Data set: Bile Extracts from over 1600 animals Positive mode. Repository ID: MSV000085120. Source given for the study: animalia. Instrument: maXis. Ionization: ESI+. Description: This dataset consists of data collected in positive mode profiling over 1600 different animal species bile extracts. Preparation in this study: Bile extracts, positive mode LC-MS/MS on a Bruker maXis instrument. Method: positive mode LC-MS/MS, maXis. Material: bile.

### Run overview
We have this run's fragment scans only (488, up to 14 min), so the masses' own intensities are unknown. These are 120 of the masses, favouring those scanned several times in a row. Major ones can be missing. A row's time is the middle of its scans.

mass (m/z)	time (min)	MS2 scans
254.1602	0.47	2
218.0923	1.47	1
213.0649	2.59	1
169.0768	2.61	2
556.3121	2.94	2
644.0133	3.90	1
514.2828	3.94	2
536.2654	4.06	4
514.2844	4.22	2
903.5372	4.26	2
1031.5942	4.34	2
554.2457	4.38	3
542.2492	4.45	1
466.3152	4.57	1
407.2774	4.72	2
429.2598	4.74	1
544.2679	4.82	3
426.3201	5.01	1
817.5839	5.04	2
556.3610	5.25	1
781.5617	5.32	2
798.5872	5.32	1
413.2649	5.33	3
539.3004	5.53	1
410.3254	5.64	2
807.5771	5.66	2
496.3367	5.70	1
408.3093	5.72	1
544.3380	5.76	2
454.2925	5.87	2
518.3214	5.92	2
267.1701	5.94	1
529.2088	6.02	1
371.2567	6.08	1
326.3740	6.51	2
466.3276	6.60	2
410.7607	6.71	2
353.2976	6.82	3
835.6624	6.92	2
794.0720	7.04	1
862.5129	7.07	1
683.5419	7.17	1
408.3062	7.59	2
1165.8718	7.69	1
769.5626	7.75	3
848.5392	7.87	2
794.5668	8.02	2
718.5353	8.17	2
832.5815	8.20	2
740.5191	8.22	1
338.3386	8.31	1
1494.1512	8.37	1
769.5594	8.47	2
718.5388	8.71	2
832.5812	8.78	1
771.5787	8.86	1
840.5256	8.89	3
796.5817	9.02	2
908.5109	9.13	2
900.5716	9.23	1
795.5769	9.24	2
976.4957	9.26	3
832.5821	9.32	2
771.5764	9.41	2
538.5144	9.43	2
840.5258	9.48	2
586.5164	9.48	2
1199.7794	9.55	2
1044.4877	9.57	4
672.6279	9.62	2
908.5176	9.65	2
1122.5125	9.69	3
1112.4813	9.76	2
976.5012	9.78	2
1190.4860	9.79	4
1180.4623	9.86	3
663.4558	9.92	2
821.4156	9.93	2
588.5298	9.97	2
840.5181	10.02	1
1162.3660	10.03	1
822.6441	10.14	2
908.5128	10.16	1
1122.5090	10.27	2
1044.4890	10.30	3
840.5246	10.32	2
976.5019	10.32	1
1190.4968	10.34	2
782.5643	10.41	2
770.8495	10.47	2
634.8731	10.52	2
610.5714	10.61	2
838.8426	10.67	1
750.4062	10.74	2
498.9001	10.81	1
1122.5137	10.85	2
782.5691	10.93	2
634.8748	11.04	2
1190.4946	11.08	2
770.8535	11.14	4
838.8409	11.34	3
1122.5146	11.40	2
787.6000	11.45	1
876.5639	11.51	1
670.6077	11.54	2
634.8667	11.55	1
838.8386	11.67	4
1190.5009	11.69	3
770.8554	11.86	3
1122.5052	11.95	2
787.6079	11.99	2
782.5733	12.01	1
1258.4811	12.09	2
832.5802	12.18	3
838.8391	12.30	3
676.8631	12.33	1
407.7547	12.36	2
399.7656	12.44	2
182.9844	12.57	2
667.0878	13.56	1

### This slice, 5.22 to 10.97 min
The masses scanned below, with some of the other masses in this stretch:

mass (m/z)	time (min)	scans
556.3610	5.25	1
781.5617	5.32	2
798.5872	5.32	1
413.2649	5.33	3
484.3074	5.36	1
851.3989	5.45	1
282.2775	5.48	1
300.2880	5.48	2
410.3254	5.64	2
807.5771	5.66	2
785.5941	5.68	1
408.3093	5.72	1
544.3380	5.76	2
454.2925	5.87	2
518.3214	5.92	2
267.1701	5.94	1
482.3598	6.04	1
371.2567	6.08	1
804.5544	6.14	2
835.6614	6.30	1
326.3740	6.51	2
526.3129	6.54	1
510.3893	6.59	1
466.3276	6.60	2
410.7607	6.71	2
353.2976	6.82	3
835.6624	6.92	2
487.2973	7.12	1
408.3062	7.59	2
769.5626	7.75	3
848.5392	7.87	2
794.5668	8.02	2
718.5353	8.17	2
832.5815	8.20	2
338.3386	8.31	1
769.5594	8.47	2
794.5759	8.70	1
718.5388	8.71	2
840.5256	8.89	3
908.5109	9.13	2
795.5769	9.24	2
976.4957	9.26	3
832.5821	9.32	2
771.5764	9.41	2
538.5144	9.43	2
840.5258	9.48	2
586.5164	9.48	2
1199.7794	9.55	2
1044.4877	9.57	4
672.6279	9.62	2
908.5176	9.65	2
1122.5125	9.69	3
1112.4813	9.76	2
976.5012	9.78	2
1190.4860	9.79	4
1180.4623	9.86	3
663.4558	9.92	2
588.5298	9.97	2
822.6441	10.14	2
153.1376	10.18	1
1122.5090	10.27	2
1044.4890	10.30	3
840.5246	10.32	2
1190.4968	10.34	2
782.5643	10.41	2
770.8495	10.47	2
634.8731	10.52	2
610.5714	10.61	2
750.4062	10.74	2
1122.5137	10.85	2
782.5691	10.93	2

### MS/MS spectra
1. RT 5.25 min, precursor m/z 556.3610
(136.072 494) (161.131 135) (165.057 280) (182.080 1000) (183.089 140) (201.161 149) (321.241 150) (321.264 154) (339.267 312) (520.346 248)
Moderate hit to Tyr-CDCA, CC(CCC(=O)NC(Cc1ccc(O)cc1)C(=O)O)C1CCC2C3C(O)CC4CC(O)CCC4(C)C3CCC12C; C33H49NO6 as [M+H]+. The formula is firmer than the structure. Ambiguous: Tyr-HDCA (CC(CCC(=O)NC(Cc1ccc(O)cc1)C(=O)O)C1CCC2C3CC(O)C4CC(O)CCC4(C)C3CCC12C) fits too.
Fragment ions:
- 161.131 C12H17+
- 182.080 C9H12NO3+
- 321.264 C17H37O5+
- 339.267 C24H35O+
- 520.346 C33H46NO4+

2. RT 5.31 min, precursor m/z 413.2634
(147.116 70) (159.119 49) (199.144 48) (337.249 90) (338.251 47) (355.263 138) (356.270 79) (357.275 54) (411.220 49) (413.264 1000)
Ion C24H38NaO4+, likely [M+Na]+ of C24H38O4; structure open. Confidence 0.73. Likely class: Steroids and steroid derivatives.
Fragment ions:
- 147.116 C11H15+
- 413.264 C24H38NaO4+ (precursor)
Candidates for C24H38O4 [M+Na]+, with the chance of each:
- 3a,7k-chenodeoxy-cholic-acid, CC(CCC(=O)O)C1CCC2C3C(=O)CC4CC(O)CCC4(C)C3CCC12C (23%)
- 7alpha-hydroxy-3-oxo-5beta-cholan-24-oate, CC(CCC(=O)O)C1CCC2C3C(O)CC4CC(=O)CCC4(C)C3CCC12C (6%)
- CC(CCC(=O)O)C1CCC2C3CC(=O)C4CC(O)CCC4(C)C3CCC12C (5%)
- 12-Ketolithocholic acid, CC(CCC(=O)O)C1CCC2C3CCC4CC(O)CCC4(C)C3CC(=O)C12C (4%)
- something else (62%)

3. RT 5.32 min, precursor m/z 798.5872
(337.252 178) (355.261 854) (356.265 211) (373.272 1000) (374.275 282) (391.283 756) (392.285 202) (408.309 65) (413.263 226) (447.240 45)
Appears at about the same time as scan 2, and together they fit one molecule, C24H38O4, as [M+Na]+ there and [2M+NH4]+ here. The ion is then C48H80NO8+.
Fragment ions:
- 337.252 C24H33O+
- 355.261 C24H35O2+
- 373.272 C24H37O3+
- 391.283 C24H39O4+
- 408.309 C24H42NO4+
- 413.263 C26H37O4+
- 447.240 C25H35O7+

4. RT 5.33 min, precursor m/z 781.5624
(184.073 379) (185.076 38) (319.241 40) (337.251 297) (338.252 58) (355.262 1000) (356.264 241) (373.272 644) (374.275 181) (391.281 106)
Appears at about the same time as scan 2, and together they fit one molecule, C24H38O4, as [M+Na]+ there and [2M+H]+ here. Level 3: C24H38O4 | [2M+H]+ | CC(CCC(=O)O)C1CCC2C3CC(=O)C4CC(O)CCC4(C)C3CCC12C or isomer. Belongs to Lipids and lipid-like molecules > Steroids and steroid derivatives.
Fragment ions:
- 319.241 C24H31+
- 337.251 C24H33O+
- 355.262 C24H35O2+
- 373.272 C24H37O3+
- 391.281 C24H39O4+

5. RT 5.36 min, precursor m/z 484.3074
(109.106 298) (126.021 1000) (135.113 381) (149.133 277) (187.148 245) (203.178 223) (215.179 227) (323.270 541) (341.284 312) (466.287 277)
Tentatively Taurolithocholic acid, CC(CCC(=O)NCCS(=O)(=O)O)C1CCC2C3CCC4CC(O)CCC4(C)C3CCC12C (C26H45NO5S, [M+H]+). Confidence 0.69. Likely class: Steroids and steroid derivatives.
Fragment ions:
- 126.021 C2H8NO3S+
- 149.133 C11H17+
- 187.148 C14H19+
- 203.178 C15H23+
- 215.179 C16H23+
- 323.270 C24H35+
Candidates for C26H45NO5S [M+H]+, with the chance of each:
- Taurolithocholic acid, CC(CCC(=O)NCCS(=O)(=O)O)C1CCC2C3CCC4CC(O)CCC4(C)C3CCC12C (69%)
- CC(CCC(=O)NCCS(=O)(=O)O)C1CCC2C3CCC4CC(O)CCC4(C)C3CC(C)C12 (5%)
- CC1CCC2(C)C(C1)CC(O)C1C3CCC(C(C)CCC(=O)NCCS(=O)(=O)O)C3CCC12 (4%)
- something else (22%)

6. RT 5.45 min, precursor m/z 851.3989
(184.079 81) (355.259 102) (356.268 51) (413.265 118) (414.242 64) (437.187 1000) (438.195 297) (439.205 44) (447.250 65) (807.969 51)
Ion formula probably C48H60NaO12+. Confidence 0.73.

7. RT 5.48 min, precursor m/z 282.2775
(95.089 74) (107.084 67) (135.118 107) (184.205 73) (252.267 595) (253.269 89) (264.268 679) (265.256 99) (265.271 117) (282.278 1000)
Ion formula C18H36NO+; adduct and structure open. A better scan would help confirm this. Confidence 0.96.
Fragment ions:
- 107.084 C8H11+
- 135.118 C10H15+
- 184.205 C12H26N+
- 252.267 C17H34N+
- 264.268 C18H34N+
- 282.278 C18H36NO+ (precursor)

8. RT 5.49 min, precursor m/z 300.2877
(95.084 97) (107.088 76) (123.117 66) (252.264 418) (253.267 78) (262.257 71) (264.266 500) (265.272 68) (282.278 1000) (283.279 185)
SPB 18:1;O2, C18H37NO2, [M+H]+ (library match).
Fragment ions:
- 95.084 C7H11+
- 264.266 C18H34N+
- 282.278 C18H36NO+

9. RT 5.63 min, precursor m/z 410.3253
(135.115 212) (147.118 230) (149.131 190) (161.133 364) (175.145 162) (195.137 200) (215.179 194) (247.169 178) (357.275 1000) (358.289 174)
[M+NH4]+ of C24H40O4; probably Deoxycholic acid, CC(CCC(=O)O)C1CCC2C3CCC4CC(O)CCC4(C)C3CC(O)C12C or a near isomer. Confidence 0.80. Likely class: Steroids and steroid derivatives.
Fragment ions:
- 135.115 C10H15+
- 147.118 C11H15+
- 149.131 C11H17+
- 161.133 C12H17+
- 195.137 C12H19O2+
- 215.179 C16H23+
- 357.275 C24H37O2+
Candidates for C24H40O4 [M+NH4]+, with the chance of each:
- Deoxycholic acid, CC(CCC(=O)O)C1CCC2C3CCC4CC(O)CCC4(C)C3CC(O)C12C (39%)
- Hyodeoxycholic acid, CC(CCC(=O)O)C1CCC2C3CC(O)C4CC(O)CCC4(C)C3CCC12C (8%)
- ChenoDeoxyCholic acid, CC(CCC(=O)O)C1CCC2C3C(O)CC4CC(O)CCC4(C)C3CCC12C (8%)
- CC(CCC(=O)O)C1CCC2C3CCC4CC(O)CCC4(C)C3C(O)CC12C (4%)
- 11beta,12beta-Dihydroxy-5beta-cholan-24-oic Acid, CC(CCC(=O)O)C1CCC2C3CCC4CCCCC4(C)C3C(O)C(O)C12C (4%)
- something else (37%)

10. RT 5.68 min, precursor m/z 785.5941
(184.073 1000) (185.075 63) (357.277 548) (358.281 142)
Elutes with scan 9, and the two masses fit one molecule, C24H40O4, as [M+NH4]+ there and [2M+H]+ here. Going by this scan only: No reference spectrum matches. No formula scored well.

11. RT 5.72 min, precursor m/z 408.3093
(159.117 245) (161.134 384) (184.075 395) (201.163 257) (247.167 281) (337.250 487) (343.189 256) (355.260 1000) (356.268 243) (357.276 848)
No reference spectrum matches. Candidate ion formulas, none certain: C24H42NO4+ 0.75. Under C24H42NO4+: fragment formulas: 355.260 C24H35O2+, 337.250 C24H33O+, 247.167 C16H23O2+, 201.163 C15H21+, 184.075 C12H10NO+, 161.134 C12H17+, 159.117 C12H15+.

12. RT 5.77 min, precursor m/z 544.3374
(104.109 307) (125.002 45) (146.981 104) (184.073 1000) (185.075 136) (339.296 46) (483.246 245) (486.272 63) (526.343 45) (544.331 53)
Tentatively the lipid LPC 20:4 (C28H50NO7P, [M+H]+). Confidence 0.70.
Fragment ions:
- 184.073 C5H15NO4P+

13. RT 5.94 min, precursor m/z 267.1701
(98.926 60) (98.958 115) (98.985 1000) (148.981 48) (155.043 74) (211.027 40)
Tentatively Tributyl phosphate, CCCCOP(=O)(OCCCC)OCCCC (C12H27O4P, [M+H]+). Confidence 0.55. Likely class: Organic phosphoric acids and derivatives.
Fragment ions:
- 98.985 H4O4P+
Candidates for C12H27O4P [M+H]+, with the chance of each:
- Tributyl phosphate, CCCCOP(=O)(OCCCC)OCCCC (55%)
- something else (45%)

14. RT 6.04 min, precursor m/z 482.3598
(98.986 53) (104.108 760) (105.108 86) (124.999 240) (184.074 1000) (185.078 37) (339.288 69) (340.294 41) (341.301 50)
Probably LPC O-16:0, C24H52NO6P, as [M+H]+. Confidence 0.73.
Fragment ions:
- 104.108 C5H14NO+
- 124.999 C2H6O4P+
- 339.288 C21H39O3+
- 341.301 C21H41O3+

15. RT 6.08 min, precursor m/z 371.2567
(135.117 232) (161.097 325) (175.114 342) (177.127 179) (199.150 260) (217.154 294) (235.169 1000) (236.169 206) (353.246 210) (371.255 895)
[M+H]+ of C24H34O3, probably 3-oxochola-4,6-dien-24-oate, CC(CCC(=O)O)C1CCC2C3C=CC4=CC(=O)CCC4(C)C3CCC12C. Confidence 0.83. Likely class: Steroids and steroid derivatives.
Fragment ions:
- 135.117 C10H15+
- 161.097 C11H13O+
- 177.127 C12H17O+
- 235.169 C15H23O2+
- 353.246 C24H33O2+
- 371.255 C24H35O3+ (precursor)
Candidates for C24H34O3 [M+H]+, with the chance of each:
- 3-oxochola-4,6-dien-24-oate, CC(CCC(=O)O)C1CCC2C3C=CC4=CC(=O)CCC4(C)C3CCC12C (83%)
- C=CCC1CC2=CC(=O)CCC2(C)C2CCC3(C)C(CC(=O)O)CCC3C12 (3%)
- something else (14%)

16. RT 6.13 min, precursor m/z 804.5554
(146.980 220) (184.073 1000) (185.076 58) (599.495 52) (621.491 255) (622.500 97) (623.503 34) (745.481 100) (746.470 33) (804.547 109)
Probably PC 38:7, C46H78NO8P, as [M+H]+. Confidence 0.90.
Fragment ions:
- 184.073 C5H15NO4P+
- 621.491 C41H65O4+
- 745.481 C43H70O8P+
- 804.547 C46H79NO8P+ (precursor)

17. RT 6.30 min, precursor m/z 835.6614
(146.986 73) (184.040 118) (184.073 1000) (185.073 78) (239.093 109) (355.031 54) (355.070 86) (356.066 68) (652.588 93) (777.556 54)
Ion formula probably C49H92N2O6P+. Confidence 0.59.
Fragment ions:
- 184.040 C11H6NO2+
- 184.073 C5H15NO4P+

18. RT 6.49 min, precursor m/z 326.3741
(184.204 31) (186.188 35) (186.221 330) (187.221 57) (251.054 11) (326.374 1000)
Tentatively Didecyl-dimethylammonium, CCCCCCCCCC[N+](C)(C)CCCCCCCCCC or a related isomer (C22H48N, [M]+). A better scan would help confirm this. Confidence 0.57.
Fragment ions:
- 184.204 C12H26N+
- 186.221 C12H28N+
- 326.374 C22H48N+ (precursor)

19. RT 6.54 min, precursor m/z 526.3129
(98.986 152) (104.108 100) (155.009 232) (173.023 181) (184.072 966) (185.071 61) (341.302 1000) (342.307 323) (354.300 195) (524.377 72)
Tentatively the lipid LPS 18:0 (C24H48NO9P, [M+H]+). Confidence 0.56.
Fragment ions:
- 104.108 C5H14NO+
- 155.009 C3H8O5P+
- 184.072 C5H15NO4P+
- 341.302 C21H41O3+
- 354.300 C21H40NO3+

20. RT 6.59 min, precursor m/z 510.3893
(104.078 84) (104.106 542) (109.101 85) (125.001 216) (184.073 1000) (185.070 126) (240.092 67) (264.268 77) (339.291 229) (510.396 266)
Tentatively the lipid LPC O-18:0 (C26H56NO6P, [M+H]+). Confidence 0.69.
Fragment ions:
- 104.106 C5H14NO+
- 109.101 C8H13+
- 125.001 C2H6O4P+
- 184.073 C5H15NO4P+
- 264.268 C18H34N+
- 510.396 C26H57NO6P+ (precursor)

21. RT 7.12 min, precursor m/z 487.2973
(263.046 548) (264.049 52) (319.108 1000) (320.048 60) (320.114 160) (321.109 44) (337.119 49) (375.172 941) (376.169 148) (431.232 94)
Tentatively CC(C)(C)c1cc2c(c(C(C)(C)C)c1)OP(=O)(O)Oc1c(cc(C(C)(C)C)cc1C(C)(C)C)C2 (C29H43O4P, [M+H]+). Confidence 0.57. Likely class: Organic phosphoric acids and derivatives.
Fragment ions:
- 319.108 C17H20O4P+
- 375.172 C21H28O4P+
- 431.232 C25H36O4P+
Candidates for C29H43O4P [M+H]+, with the chance of each:
- CC(C)(C)c1cc2c(c(C(C)(C)C)c1)OP(=O)(O)Oc1c(cc(C(C)(C)C)cc1C(C)(C)C)C2 (57%)
- something else (43%)

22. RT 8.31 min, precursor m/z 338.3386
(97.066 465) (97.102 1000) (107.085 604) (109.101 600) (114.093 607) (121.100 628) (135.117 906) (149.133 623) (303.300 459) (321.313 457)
C22H43NO, [M+H]+: FA 22:1 amide or an isomer (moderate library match). Double-bond position and branching are not determined. Belongs to fatty acid amide.
Fragment ions:
- 97.102 C7H13+
- 107.085 C8H11+
- 109.101 C8H13+
- 114.093 C6H12NO+
- 121.100 C9H13+
- 135.117 C10H15+
- 149.133 C11H17+
- 321.313 C22H41O+

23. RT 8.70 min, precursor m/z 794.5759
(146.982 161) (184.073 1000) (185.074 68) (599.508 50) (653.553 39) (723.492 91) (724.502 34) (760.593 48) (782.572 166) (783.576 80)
Ion formula probably C45H81NO8P+.
Fragment ions:
- 184.073 C5H15NO4P+
- 599.508 C39H67O4+
- 723.492 C41H72O8P+

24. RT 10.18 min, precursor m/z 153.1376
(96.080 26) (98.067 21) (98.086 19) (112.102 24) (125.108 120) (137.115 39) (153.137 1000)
Ion formula C9H17N2+; adduct and structure open. Confidence 1.00. Likely class: Azepanes.
Fragment ions:
- 96.080 C6H10N+
- 125.108 C7H13N2+
- 153.137 C9H17N2+ (precursor)

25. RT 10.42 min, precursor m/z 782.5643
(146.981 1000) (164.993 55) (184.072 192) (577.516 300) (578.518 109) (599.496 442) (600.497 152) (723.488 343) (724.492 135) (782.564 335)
Ion formula C42H82NNaO8P+; adduct and structure open. Confidence 1.00. Likely class: Glycerophospholipids.
Fragment ions:
- 723.488 C39H73NaO8P+
- 782.564 C42H82NNaO8P+ (precursor)

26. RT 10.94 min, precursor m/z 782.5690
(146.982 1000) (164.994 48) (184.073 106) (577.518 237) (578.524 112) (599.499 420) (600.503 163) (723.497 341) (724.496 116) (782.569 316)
Ion formula C42H82NNaO8P+; adduct and structure open. Confidence 1.00. Likely class: Glycerophospholipids.
Fragment ions:
- 723.497 C39H73NaO8P+
- 782.569 C42H82NNaO8P+ (precursor)

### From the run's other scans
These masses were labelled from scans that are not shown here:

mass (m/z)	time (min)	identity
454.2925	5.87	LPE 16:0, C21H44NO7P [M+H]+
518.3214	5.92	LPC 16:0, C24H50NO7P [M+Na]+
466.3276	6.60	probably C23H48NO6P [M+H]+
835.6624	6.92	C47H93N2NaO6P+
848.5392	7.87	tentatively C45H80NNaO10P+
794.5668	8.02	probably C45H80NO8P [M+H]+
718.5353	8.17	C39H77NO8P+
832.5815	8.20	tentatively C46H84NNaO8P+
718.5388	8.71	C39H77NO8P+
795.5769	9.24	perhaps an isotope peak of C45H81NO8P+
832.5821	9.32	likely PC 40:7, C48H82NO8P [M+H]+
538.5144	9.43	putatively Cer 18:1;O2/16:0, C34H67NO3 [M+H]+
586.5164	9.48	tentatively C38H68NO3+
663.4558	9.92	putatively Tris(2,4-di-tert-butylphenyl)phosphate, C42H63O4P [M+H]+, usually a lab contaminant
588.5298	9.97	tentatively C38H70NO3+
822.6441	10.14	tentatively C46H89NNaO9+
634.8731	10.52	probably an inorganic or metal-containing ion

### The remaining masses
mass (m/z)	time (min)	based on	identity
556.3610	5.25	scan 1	tentatively Tyr-CDCA or an isomer, C33H49NO6 [M+H]+
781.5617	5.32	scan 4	tentatively CC(CCC(=O)O)C1CCC2C3CC(=O)C4CC(O)CCC4(C)C3CCC12C or an isomer, C24H38O4 [2M+H]+
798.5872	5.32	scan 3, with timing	probably [2M+NH4]+ of the molecule that gives 781.5617 (C24H38O4)
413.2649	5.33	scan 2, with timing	probably [M+Na]+ of the molecule that gives 781.5617 (C24H38O4)
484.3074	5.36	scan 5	tentatively Taurolithocholic acid, C26H45NO5S [M+H]+
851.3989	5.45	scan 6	tentatively C48H60NaO12+
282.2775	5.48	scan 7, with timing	probably [M+H-H2O]+ of the molecule that gives 300.2880 (putatively SPB 18:1;O2)
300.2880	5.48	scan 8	putatively SPB 18:1;O2, C18H37NO2 [M+H]+
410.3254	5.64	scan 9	likely Deoxycholic acid or an isomer, C24H40O4 [M+NH4]+
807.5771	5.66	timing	probably [2M+Na]+ of the molecule that gives 410.3254 (likely Deoxycholic acid or an isomer)
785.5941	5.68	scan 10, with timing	probably [2M+H]+ of the molecule that gives 410.3254 (likely Deoxycholic acid or an isomer)
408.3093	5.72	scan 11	unknown
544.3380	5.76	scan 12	tentatively LPC 20:4, C28H50NO7P [M+H]+
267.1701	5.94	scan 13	tentatively Tributyl phosphate, C12H27O4P [M+H]+, usually a lab contaminant
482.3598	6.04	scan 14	likely LPC O-16:0, C24H52NO6P [M+H]+
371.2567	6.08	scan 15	likely 3-oxochola-4,6-dien-24-oate, C24H34O3 [M+H]+
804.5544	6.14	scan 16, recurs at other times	likely PC 38:7, C46H78NO8P [M+H]+ (perhaps background, or a peak's tail)
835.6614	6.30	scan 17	tentatively C49H92N2O6P+
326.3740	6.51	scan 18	tentatively Didecyl-dimethylammonium or an isomer, C22H48N [M]+, usually a lab contaminant
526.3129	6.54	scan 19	tentatively LPS 18:0, C24H48NO9P [M+H]+
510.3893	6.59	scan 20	tentatively LPC O-18:0, C26H56NO6P [M+H]+
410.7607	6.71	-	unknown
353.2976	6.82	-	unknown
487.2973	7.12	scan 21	tentatively CC(C)(C)c1cc2c(c(C(C)(C)C)c1)OP(=O)(O)Oc1c(cc(C(C)(C)C)cc1C(C)(C)C)C2, C29H43O4P [M+H]+, usually a lab contaminant
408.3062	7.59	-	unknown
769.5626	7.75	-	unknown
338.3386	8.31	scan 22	tentatively FA 22:1 amide or an isomer, C22H43NO [M+H]+, usually a lab contaminant
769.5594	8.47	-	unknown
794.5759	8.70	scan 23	tentatively C45H81NO8P+
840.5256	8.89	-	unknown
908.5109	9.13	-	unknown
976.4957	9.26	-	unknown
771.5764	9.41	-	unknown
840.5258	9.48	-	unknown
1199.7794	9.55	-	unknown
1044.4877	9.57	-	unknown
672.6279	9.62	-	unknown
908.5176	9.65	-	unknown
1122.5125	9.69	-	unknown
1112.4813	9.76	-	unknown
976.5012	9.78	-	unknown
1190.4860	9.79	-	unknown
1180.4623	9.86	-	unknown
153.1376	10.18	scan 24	C9H17N2+
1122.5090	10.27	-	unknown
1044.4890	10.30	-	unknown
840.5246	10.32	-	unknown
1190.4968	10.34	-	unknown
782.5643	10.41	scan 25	C42H82NNaO8P+
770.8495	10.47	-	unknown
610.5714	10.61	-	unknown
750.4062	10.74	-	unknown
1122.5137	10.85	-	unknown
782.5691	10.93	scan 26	C42H82NNaO8P+

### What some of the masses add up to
- At 5.32 min, 3 masses probably come from one molecule, tentatively CC(CCC(=O)O)C1CCC2C3CC(=O)C4CC(O)CCC4(C)C3CCC12C or an isomer (C24H38O4): 781.5617 [2M+H]+, 413.2649 [M+Na]+ and 798.5872 [2M+NH4]+.
- At 5.48 min, 2 masses probably come from one molecule, putatively SPB 18:1;O2 (C18H37NO2): 300.2880 [M+H]+ and 282.2775 [M+H-H2O]+.
- At 5.64 min, 3 masses probably come from one molecule, likely Deoxycholic acid or an isomer (C24H40O4): 410.3254 [M+NH4]+, 785.5941 [2M+H]+ and 807.5771 [2M+Na]+.